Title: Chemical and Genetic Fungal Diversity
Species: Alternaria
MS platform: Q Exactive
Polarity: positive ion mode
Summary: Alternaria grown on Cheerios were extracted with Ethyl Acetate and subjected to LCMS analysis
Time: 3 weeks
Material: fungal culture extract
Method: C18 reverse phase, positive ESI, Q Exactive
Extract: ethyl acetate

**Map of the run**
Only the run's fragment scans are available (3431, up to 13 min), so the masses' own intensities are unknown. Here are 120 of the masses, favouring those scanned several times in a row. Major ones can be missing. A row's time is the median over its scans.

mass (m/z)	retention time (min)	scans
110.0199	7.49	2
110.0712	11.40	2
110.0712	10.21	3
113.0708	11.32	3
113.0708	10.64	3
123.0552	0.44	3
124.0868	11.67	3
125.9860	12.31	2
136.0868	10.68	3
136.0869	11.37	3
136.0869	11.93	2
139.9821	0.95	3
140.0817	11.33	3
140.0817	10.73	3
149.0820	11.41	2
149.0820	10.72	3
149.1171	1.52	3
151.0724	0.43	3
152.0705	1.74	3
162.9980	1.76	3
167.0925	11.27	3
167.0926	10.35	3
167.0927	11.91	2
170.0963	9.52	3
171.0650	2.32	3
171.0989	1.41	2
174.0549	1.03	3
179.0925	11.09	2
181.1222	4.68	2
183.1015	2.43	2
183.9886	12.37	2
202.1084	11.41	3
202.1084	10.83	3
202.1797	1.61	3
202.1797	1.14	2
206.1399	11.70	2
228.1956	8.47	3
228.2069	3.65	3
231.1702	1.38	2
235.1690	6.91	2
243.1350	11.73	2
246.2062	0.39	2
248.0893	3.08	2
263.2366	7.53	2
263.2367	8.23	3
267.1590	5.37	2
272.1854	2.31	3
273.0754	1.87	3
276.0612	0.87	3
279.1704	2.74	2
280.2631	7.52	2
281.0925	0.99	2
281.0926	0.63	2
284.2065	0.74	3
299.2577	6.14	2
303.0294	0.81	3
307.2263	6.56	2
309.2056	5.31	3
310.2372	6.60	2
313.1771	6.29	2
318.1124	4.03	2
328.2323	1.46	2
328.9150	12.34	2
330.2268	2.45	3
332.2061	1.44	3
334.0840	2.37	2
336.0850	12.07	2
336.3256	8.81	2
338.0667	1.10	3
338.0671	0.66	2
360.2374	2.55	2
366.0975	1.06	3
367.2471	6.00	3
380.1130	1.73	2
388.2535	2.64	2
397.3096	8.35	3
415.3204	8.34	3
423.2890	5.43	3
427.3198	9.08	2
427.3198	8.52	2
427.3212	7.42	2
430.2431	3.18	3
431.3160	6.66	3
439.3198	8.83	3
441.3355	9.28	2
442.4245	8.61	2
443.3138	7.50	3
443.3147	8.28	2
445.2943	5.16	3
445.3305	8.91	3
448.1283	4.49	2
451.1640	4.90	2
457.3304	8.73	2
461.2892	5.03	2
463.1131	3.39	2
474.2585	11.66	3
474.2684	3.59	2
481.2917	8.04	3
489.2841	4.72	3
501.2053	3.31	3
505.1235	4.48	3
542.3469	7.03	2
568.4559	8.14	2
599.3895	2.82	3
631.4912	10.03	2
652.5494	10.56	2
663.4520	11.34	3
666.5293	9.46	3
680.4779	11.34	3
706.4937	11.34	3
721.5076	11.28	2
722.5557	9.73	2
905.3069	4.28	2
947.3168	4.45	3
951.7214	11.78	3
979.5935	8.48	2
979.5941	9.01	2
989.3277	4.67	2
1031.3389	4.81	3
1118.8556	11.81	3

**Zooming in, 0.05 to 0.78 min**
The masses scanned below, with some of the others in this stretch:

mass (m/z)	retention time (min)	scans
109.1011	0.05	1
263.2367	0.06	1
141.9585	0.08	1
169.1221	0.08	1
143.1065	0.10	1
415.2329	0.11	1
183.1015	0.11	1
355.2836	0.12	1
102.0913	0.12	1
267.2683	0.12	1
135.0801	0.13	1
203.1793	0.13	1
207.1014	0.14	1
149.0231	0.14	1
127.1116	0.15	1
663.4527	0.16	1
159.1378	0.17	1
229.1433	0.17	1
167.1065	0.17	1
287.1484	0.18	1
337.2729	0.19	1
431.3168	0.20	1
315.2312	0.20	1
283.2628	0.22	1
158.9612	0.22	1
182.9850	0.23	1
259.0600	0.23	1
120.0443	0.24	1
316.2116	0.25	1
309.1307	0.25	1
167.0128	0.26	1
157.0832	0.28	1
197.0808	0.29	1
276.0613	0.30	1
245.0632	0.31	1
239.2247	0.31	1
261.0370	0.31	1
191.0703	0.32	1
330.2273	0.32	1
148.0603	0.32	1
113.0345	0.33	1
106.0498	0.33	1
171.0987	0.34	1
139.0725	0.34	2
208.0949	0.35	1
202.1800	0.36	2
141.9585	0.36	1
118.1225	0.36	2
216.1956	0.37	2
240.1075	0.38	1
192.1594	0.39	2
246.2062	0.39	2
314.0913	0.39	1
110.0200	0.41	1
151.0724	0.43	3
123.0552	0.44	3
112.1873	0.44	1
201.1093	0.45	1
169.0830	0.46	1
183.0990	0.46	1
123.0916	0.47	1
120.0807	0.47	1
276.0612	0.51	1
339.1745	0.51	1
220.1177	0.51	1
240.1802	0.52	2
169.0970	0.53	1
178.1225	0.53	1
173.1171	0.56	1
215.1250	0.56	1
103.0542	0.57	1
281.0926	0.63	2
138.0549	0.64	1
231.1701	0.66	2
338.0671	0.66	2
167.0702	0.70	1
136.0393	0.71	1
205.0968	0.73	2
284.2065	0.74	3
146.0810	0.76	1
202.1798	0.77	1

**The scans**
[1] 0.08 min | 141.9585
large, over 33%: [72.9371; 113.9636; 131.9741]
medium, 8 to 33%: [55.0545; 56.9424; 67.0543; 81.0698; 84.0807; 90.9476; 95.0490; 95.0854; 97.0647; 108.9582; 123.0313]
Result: Probably not a sample metabolite as such: iron adduct ion, FeC3H4NO2+. Estimated probability 0.97.

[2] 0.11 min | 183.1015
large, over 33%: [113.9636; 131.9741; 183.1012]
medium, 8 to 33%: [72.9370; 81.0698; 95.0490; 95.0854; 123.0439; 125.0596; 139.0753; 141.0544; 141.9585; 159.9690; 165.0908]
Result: C10H15O3+; most likely C10H14O3 as [M+H]+. No structure assigned. Estimated probability 0.78.
Candidates for C10H14O3 [M+H]+, with the chance of each: Ramulosin, CC1CC2CCCC(O)=C2C(=O)O1, p=10%; none of these, p=90%
Peaks: 81.0698 C6H9+ (C4H6O3 lost); 95.0490 C6H7O+ (C4H8O2 lost); 95.0854 C7H11+ (C3H4O3 lost); 123.0439 C7H7O2+ (C3H8O lost); 125.0596 C7H9O2+ (C3H6O lost); 139.0753 C8H11O2+ (C2H4O lost); 141.0544 C7H9O3+ (C3H6 lost); 165.0908 C10H13O2+ (H2O lost); 183.1012 C10H15O3+ precursor

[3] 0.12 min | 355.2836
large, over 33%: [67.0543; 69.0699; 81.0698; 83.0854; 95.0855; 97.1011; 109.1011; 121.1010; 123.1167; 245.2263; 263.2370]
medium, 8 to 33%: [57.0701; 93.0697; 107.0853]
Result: C21H39O4+; most likely C21H38O4 as [M+H]+. No structure assigned. Estimated probability 0.97.
Peaks: 57.0701 C4H9+; 67.0543 C5H7+; 69.0699 C5H9+; 81.0698 C6H9+; 83.0854 C6H11+; 93.0697 C7H9+; 95.0855 C7H11+; 97.1011 C7H13+; 107.0853 C8H11+; 109.1011 C8H13+; 245.2263 C18H29+; 263.2370 C18H31O+ (C3H8O3 lost)

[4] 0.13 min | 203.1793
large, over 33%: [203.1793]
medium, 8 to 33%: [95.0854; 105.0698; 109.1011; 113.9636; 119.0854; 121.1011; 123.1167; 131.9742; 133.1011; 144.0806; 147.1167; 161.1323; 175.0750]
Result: Ion formula C15H23+; adduct and structure open. Estimated probability 1.00.
Peaks: 95.0854 C7H11+ (C8H12 lost); 105.0698 C8H9+ (C7H14 lost); 109.1011 C8H13+ (C7H10 lost); 119.0854 C9H11+ (C6H12 lost); 133.1011 C10H13+ (C5H10 lost); 147.1167 C11H15+ (C4H8 lost); 161.1323 C12H17+ (C3H6 lost); 203.1793 C15H23+ precursor

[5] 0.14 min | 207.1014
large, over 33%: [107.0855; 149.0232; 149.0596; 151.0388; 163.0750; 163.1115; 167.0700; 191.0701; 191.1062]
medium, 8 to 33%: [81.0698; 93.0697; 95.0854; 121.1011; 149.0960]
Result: Candidate ion formulas, none certain: C12H15O3+ 0.89. Assuming C12H15O3+: fragments: 191.0701 C11H11O3+, 167.0700 C9H11O3+, 163.1115 C11H15O+, 163.0750 C10H11O2+, 151.0388 C8H7O3+, 149.0960 C10H13O+, 149.0596 C9H9O2+, 149.0232 C8H5O3+, 107.0855 C8H11+, 95.0854 C7H11+, 93.0697 C7H9+, 81.0698 C6H9+. Losses from the precursor: CO2 to 163.1115, C4H8 to 151.0388.

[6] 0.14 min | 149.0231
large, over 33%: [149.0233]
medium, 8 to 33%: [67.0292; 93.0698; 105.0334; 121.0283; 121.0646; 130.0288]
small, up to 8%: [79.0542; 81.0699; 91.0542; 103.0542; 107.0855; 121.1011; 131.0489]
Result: Ion formula C8H5O3+; adduct and structure open.

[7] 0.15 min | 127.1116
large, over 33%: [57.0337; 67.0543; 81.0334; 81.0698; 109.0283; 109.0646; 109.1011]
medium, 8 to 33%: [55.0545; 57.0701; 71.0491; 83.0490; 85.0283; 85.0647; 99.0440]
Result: C8H15O+; most likely C8H14O as [M+H]+. No structure assigned. Estimated probability 0.98.
Peaks: 55.0545 C4H7+ (C4H8O lost); 57.0337 C3H5O+ (C5H10 lost); 57.0701 C4H9+ (C4H6O lost); 67.0543 C5H7+ (C3H8O lost); 71.0491 C4H7O+ (C4H8 lost); 81.0698 C6H9+ (C2H6O lost); 83.0490 C5H7O+ (C3H8 lost); 85.0647 C5H9O+ (C3H6 lost); 109.1011 C8H13+ (H2O lost)

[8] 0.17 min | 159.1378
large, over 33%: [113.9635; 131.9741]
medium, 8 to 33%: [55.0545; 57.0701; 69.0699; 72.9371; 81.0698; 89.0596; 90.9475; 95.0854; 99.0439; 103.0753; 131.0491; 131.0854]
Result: C9H19O2+; most likely C9H18O2 as [M+H]+. No structure assigned.

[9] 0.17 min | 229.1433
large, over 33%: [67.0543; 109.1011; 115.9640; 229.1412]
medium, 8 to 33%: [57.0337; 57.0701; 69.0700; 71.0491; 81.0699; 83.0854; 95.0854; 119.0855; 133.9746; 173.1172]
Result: C12H21O4+; most likely C12H20O4 as [M+H]+. No structure assigned. Estimated probability 0.81.
Peaks: 57.0337 C3H5O+ (C9H16O3 lost); 57.0701 C4H9+ (C8H12O4 lost); 67.0543 C5H7+ (C7H14O4 lost); 69.0700 C5H9+ (C7H12O4 lost); 71.0491 C4H7O+ (C8H14O3 lost); 81.0699 C6H9+ (C6H12O4 lost); 83.0854 C6H11+ (C6H10O4 lost); 95.0854 C7H11+ (C5H10O4 lost); 109.1011 C8H13+ (C4H8O4 lost); 119.0855 C9H11+; 173.1172 C9H17O3+ (C3H4O lost); 229.1412 C12H21O4+ precursor

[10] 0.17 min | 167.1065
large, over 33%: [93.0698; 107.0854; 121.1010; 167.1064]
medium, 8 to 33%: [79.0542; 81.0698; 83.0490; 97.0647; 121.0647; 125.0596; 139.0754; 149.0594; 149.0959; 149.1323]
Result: Losses from the precursor: H2O to 149.0959, C3H6 to 125.0596, C2H6O to 121.0647, C2H4O2 to 107.0854. Fragments with one fitting formula: 149.0959 C10H13O+, 139.0754 C8H11O2+, 125.0596 C7H9O2+, 121.0647 C8H9O+, 107.0854 C8H11+, 97.0647 C6H9O+, 93.0698 C7H9+, 83.0490 C5H7O+, 81.0698 C6H9+, 79.0542 C6H7+.

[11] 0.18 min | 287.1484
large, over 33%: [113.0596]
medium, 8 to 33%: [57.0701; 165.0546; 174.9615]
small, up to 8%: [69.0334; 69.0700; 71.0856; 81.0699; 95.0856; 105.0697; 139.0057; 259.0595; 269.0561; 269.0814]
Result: Tentatively C=C(C)C(=O)OCCOCCOCCOC(=O)C(=C)C (C14H22O6, [M+H]+). Estimated probability 0.56.
Candidates for C14H22O6 [M+H]+, with the chance of each: C=C(C)C(=O)OCCOCCOCCOC(=O)C(=C)C, p=56%; none of these, p=44%
Peaks: 57.0701 C4H9+; 69.0334 C4H5O+; 69.0700 C5H9+; 71.0856 C5H11+; 81.0699 C6H9+; 95.0856 C7H11+ (C7H12O6 lost); 113.0596 C6H9O2+ (C8H14O4 lost)

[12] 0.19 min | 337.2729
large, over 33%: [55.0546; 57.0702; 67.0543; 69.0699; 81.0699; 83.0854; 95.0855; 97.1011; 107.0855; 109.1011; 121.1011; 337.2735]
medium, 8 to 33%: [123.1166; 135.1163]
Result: A weak lead: MG 18:2, C21H38O4, [M+H-H2O]+. Estimated probability 0.70.
Peaks: 55.0546 C4H7+; 57.0702 C4H9+; 67.0543 C5H7+; 69.0699 C5H9+; 81.0699 C6H9+; 83.0854 C6H11+; 95.0855 C7H11+; 97.1011 C7H13+; 107.0855 C8H11+; 109.1011 C8H13+; 135.1163 C10H15+; 337.2735 C21H37O3+ precursor

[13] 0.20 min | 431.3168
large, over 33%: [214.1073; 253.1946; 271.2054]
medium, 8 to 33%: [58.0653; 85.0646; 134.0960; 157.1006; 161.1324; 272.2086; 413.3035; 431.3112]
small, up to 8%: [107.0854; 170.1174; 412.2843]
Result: Best ion formula, uncertain: C27H43O4+. A better scan would help confirm this. Estimated probability 0.58.
Peaks: 85.0646 C5H9O+; 107.0854 C8H11+; 157.1006 C12H13+; 161.1324 C12H17+; 253.1946 C19H25+ (C8H18O4 lost); 271.2054 C19H27O+ (C8H16O3 lost); 413.3035 C27H41O3+ (H2O lost); 431.3112 C27H43O4+ precursor

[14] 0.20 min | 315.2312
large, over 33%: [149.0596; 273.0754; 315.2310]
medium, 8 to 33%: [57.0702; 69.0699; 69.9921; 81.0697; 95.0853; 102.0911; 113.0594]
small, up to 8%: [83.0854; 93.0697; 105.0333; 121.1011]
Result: Ion formula C21H31O2+; adduct and structure open. A better scan would help confirm this. Estimated probability 0.92.
Candidates for C21H30O2 [M+H]+, with the chance of each: Cannabichromene, CCCCCc1cc(O)c2c(c1)OC(C)(CCC=C(C)C)C=C2, p=17%; none of these, p=83%
Peaks: 57.0702 C4H9+; 69.0699 C5H9+; 81.0697 C6H9+; 83.0854 C6H11+; 93.0697 C7H9+; 95.0853 C7H11+; 105.0333 C7H5O+; 113.0594 C6H9O2+; 149.0596 C9H9O2+ (C12H22 lost); 315.2310 C21H31O2+ precursor

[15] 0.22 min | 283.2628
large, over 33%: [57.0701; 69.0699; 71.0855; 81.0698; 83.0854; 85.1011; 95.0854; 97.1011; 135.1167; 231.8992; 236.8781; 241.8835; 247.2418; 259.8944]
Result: Ion formula C18H35O2+; adduct and structure open. Estimated probability 1.00.
Peaks: 57.0701 C4H9+; 69.0699 C5H9+; 71.0855 C5H11+; 81.0698 C6H9+; 83.0854 C6H11+; 85.1011 C6H13+ (C12H22O2 lost); 95.0854 C7H11+ (C11H24O2 lost); 97.1011 C7H13+ (C11H22O2 lost); 135.1167 C10H15+; 247.2418 C18H31+ (2 H2O lost)

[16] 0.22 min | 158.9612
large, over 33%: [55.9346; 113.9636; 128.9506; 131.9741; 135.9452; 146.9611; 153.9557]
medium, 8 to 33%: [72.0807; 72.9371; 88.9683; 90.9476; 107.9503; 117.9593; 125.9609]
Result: Reads as inorganic or metal-containing ion. Estimated probability 0.80.

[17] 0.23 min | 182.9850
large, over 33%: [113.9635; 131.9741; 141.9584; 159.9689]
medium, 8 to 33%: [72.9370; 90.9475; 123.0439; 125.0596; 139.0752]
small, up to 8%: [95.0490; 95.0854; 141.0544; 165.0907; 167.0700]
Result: Probably not a sample metabolite as such: iron adduct ion, FeC5H7N2O2+. A better scan would help confirm this. Estimated probability 0.92.

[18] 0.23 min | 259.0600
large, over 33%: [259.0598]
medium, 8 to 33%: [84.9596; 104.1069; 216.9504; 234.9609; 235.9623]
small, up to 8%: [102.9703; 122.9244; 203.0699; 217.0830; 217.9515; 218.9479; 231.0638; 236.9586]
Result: Ion formula C14H11O5+; adduct and structure open. A better scan would help confirm this.

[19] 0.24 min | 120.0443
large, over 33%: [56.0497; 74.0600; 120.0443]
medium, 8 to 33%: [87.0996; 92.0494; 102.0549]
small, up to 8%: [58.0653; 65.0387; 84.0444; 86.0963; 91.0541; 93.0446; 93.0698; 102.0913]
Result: Ion formula C7H6NO+; adduct and structure open.

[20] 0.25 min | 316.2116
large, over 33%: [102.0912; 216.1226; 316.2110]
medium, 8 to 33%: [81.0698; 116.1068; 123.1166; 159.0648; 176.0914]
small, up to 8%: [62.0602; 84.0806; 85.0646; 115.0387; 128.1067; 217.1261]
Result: Tentatively COC(=O)CCC(=O)OCCN1C(C)(C)CC(O)CC1(C)C (C16H29NO5, [M+H]+). Estimated probability 0.61. Likely class: Fatty Acyls.
Candidates for C16H29NO5 [M+H]+, with the chance of each: COC(=O)CCC(=O)OCCN1C(C)(C)CC(O)CC1(C)C, p=61%; C=C(CC(=O)OC)OOCCN1C(C)(C)CC(O)CC1(C)C, p=7%; COC(=O)CCC(=O)OCCN1C(C)(C)CCC(O)C1(C)C, p=5%; none of these, p=27%
Peaks: 62.0602 C2H8NO+; 81.0698 C6H9+; 84.0806 C5H10N+; 85.0646 C5H9O+; 102.0912 C5H12NO+; 115.0387 C5H7O3+; 116.1068 C6H14NO+; 128.1067 C7H14NO+ (C9H16O4 lost); 159.0648 C7H11O4+ (C9H19NO lost); 176.0914 C7H14NO4+ (C9H16O lost); 216.1226 C10H18NO4+ (C6H12O lost); 316.2110 C16H30NO5+ precursor

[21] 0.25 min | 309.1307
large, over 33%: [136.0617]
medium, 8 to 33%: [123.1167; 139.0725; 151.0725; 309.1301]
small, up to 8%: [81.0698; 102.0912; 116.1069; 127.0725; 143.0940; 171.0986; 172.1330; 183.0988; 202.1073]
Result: Tentatively NECA, CCNC(=O)C1OC(n2cnc3c(N)ncnc32)C(O)C1O or a related isomer (C12H16N6O4, [M+H]+). Estimated probability 0.56.
Candidates for C12H16N6O4 [M+H]+, with the chance of each: NECA, CCNC(=O)C1OC(n2cnc3c(N)ncnc32)C(O)C1O, p=34%; none of these, p=66%
Peaks: 81.0698 C6H9+; 102.0912 C5H12NO+; 116.1069 C6H14NO+ (C6H3N5O3 lost); 136.0617 C5H6N5+ (C7H11NO4 lost); 183.0988 C6H11N6O+ (C6H6O3 lost); 309.1301 C12H17N6O4+ precursor

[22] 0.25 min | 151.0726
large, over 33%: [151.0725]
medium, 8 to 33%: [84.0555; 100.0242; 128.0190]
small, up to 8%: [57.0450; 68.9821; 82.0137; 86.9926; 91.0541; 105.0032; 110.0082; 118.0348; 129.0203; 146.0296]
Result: Fragments with one fitting formula: 84.0555 C3H6N3+, 57.0450 C2H5N2+.

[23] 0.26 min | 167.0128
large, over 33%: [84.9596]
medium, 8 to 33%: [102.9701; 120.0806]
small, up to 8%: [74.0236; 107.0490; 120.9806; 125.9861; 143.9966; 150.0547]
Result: Probably not a sample metabolite as such: calcium adduct ion, CaC5H7N2O2+. Estimated probability 0.86.

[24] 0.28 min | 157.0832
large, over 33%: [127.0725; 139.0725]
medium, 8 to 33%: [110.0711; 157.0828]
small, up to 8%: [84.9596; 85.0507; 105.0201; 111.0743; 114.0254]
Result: Tentatively [(4,6-diamino-1,3,5-triazin-2-yl)amino]methanol, Nc1nc(N)nc(NCO)n1 (C4H8N6O, [M+H]+). Estimated probability 0.59.
Candidates for C4H8N6O [M+H]+, with the chance of each: [(4,6-diamino-1,3,5-triazin-2-yl)amino]methanol, Nc1nc(N)nc(NCO)n1, p=59%; none of these, p=41%

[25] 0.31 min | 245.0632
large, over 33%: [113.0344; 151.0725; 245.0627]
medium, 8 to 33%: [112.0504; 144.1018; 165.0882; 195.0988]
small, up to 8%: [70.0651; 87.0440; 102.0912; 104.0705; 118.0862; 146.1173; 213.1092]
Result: Best ion formula, uncertain: C8H14NaO7+. Another ion of the same compound would help confirm this.

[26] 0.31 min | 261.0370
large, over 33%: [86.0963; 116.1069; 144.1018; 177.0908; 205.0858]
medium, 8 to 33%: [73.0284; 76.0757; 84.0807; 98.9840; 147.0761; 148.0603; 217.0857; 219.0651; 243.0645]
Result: Losses from the precursor: C6H10O5 to 98.9840. Fragments with one fitting formula: 84.0807 C5H10N+, 76.0757 C3H10NO+, 73.0284 C3H5O2+.

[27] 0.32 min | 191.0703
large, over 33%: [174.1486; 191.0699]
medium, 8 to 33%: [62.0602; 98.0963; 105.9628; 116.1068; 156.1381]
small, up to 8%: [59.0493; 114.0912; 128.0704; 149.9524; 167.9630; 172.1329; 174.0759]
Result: Best ion formula, uncertain: C11H11O3+. A better scan would help confirm this. Much of the strong signal is not assigned to this ion.

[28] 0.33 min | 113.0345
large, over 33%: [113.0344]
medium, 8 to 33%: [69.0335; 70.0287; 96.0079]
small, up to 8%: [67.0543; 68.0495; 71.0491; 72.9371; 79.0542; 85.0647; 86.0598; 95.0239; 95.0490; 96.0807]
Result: Likely Uracil, O=c1cc[nH]c(=O)[nH]1 (C4H4N2O2, [M+H]+). Estimated probability 0.78. Likely class: Diazines.
Candidates for C4H4N2O2 [M+H]+, with the chance of each: Uracil, O=c1cc[nH]c(=O)[nH]1, p=78%; none of these, p=22%
Peaks: 70.0287 C3H4NO+ (HNCO lost); 95.0239 C4H3N2O+ (H2O lost); 96.0079 C4H2NO2+ (NH3 lost); 113.0344 C4H5N2O2+ precursor

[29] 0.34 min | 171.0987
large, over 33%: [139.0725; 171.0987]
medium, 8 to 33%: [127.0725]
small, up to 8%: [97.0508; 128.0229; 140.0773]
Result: Likely 2-N-(methoxymethyl)-1,3,5-triazine-2,4,6-triamine, COCNc1nc(N)nc(N)n1 (C5H10N6O, [M+H]+). Estimated probability 0.73. Likely class: Triazines.
Candidates for C5H10N6O [M+H]+, with the chance of each: 2-N-(methoxymethyl)-1,3,5-triazine-2,4,6-triamine, COCNc1nc(N)nc(N)n1, p=73%; none of these, p=27%

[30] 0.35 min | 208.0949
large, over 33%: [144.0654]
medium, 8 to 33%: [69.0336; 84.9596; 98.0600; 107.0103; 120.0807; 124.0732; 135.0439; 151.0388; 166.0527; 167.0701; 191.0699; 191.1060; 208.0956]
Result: Best ion formula, uncertain: C9H15NNaO3+. Another ion of the same compound would help confirm this. Estimated probability 0.55.
Peaks: 69.0336 C4H5O+ (C5H10NNaO2 lost); 98.0600 C5H8NO+ (C4H7NaO2 lost); 107.0103 C4H4NaO2+ (C5H11NO lost); 120.0807 C8H10N+; 124.0732 C5H11NNaO+ (C4H4O2 lost); 135.0439 C8H7O2+; 144.0654 C6H10NO3+ (C3H5Na lost); 167.0701 C9H11O3+; 208.0956 C9H15NNaO3+ precursor

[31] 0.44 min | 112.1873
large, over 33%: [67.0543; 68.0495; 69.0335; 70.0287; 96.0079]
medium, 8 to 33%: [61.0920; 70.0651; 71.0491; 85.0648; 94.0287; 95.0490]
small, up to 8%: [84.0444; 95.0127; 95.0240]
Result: Unknown.

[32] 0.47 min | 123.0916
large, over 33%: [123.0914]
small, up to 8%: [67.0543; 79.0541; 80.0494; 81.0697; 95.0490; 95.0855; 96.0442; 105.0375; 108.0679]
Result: C7H11N2+; most likely C7H10N2 as [M+H]+. No structure assigned.

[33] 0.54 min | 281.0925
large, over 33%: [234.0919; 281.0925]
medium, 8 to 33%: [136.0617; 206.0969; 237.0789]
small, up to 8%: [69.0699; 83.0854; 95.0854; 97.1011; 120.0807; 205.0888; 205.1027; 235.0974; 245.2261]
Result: Fragments with one fitting formula: 136.0617 C5H6N5+, 97.1011 C7H13+, 95.0854 C7H11+, 83.0854 C6H11+, 69.0699 C5H9+.

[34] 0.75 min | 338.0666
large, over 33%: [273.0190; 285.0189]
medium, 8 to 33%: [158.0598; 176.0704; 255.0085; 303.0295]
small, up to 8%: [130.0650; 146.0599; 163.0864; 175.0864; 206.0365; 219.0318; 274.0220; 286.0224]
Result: C12H18Cl2N3O4+; most likely C12H14Cl2N2O4 as [M+NH4]+. No structure assigned. Estimated probability 0.86.
Candidates for C12H14Cl2N2O4 [M+NH4]+, with the chance of each: NC(=O)c1ccc(C(O)C(CO)NC(=O)C(Cl)Cl)cc1, p=18%; O=CNc1ccc(C(O)C(CO)NC(=O)C(Cl)Cl)cc1 (in silico), p=12%; none of these, p=70%
Peaks: 130.0650 C9H8N+; 146.0599 C9H8NO+; 158.0598 C10H8NO+; 163.0864 C9H11N2O+ (C3H7Cl2NO3 lost); 175.0864 C10H11N2O+; 176.0704 C10H10NO2+; 206.0365 C11H9ClNO+; 219.0318 C11H8ClN2O+; 255.0085 C11H9Cl2N2O+; 273.0190 C11H11Cl2N2O2+; 285.0189 C12H11Cl2N2O2+ (2 H2O + NH3 lost); 303.0295 C12H13Cl2N2O3+ (H2O + NH3 lost)

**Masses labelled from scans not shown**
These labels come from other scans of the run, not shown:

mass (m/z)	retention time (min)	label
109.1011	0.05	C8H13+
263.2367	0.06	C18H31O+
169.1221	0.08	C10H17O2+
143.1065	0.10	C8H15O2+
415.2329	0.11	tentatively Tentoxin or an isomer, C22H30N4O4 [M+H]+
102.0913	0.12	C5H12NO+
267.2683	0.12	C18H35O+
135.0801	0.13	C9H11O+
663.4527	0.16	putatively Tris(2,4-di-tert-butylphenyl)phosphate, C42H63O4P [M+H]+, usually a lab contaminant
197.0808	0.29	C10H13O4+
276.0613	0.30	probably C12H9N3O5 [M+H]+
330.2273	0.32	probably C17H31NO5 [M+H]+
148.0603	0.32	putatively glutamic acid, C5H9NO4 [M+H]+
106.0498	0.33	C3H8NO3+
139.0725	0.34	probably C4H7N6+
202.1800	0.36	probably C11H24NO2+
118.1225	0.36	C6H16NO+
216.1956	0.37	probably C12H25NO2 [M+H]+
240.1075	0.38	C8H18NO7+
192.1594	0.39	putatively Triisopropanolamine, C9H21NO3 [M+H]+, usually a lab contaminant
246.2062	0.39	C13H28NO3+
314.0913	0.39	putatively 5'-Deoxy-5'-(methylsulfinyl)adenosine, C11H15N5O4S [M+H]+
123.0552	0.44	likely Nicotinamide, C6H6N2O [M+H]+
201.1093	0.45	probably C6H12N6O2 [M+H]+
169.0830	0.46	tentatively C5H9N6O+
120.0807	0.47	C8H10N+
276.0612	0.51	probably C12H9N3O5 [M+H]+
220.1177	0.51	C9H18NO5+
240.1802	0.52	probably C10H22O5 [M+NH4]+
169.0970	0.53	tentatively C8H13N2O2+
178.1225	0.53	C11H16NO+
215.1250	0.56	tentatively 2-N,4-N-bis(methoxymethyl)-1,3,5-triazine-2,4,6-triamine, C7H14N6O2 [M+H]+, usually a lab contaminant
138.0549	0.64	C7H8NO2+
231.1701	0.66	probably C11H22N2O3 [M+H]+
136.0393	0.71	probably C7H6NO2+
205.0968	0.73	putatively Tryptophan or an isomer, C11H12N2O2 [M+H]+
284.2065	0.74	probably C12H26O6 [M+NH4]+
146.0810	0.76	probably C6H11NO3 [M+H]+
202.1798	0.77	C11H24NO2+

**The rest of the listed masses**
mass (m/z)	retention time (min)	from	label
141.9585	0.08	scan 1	probably an iron adduct ion
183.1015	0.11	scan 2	probably C10H14O3 [M+H]+
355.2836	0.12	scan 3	probably C21H38O4 [M+H]+
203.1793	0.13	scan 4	C15H23+
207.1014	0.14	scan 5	unassigned
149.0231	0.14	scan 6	probably C8H5O3+
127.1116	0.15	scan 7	probably C8H14O [M+H]+
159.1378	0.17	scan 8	probably C9H18O2 [M+H]+
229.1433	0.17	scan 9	probably C12H20O4 [M+H]+
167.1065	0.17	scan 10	unassigned
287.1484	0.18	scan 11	tentatively C=C(C)C(=O)OCCOCCOCCOC(=O)C(=C)C, C14H22O6 [M+H]+, usually a lab contaminant
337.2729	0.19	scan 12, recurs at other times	tentatively MG 18:2, C21H38O4 [M+H-H2O]+ (perhaps background, or a peak's tail)
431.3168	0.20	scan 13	tentatively C27H43O4+
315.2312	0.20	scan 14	probably C21H31O2+
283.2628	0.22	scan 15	C18H35O2+
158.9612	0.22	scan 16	probably an inorganic or metal-containing ion
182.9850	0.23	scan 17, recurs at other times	probably an iron adduct ion (perhaps background, or a peak's tail)
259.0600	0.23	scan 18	probably C14H11O5+
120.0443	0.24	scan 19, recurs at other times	probably C7H6NO+ (perhaps background, or a peak's tail)
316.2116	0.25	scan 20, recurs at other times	tentatively COC(=O)CCC(=O)OCCN1C(C)(C)CC(O)CC1(C)C, C16H29NO5 [M+H]+, usually a lab contaminant (perhaps background, or a peak's tail)
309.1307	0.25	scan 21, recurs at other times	tentatively NECA or an isomer, C12H16N6O4 [M+H]+ (perhaps background, or a peak's tail)
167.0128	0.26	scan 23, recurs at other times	probably a calcium adduct ion (perhaps background, or a peak's tail)
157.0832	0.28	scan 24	tentatively [(4,6-diamino-1,3,5-triazin-2-yl)amino]methanol, C4H8N6O [M+H]+
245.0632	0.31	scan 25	tentatively C8H14NaO7+
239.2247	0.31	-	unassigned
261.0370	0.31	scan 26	unassigned
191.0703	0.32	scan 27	tentatively C11H11O3+ (the spectrum may be mixed)
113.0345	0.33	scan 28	likely Uracil, C4H4N2O2 [M+H]+
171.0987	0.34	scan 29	likely 2-N-(methoxymethyl)-1,3,5-triazine-2,4,6-triamine, C5H10N6O [M+H]+
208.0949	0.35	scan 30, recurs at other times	tentatively C9H15NNaO3+ (perhaps background, or a peak's tail)
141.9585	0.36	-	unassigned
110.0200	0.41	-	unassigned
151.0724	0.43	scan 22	unassigned
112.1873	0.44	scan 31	unassigned
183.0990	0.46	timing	probably [M+H-H2O]+ of the molecule that gives 201.1093 (C6H12N6O2)
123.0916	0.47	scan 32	probably C7H10N2 [M+H]+
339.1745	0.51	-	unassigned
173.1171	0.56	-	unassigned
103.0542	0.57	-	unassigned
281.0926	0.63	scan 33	unassigned
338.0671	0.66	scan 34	probably C12H14Cl2N2O4 [M+NH4]+
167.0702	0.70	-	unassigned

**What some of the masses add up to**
- At 0.45 min, 2 masses probably come from one molecule, C6H12N6O2: 201.1093 [M+H]+ and 183.0990 [M+H-H2O]+.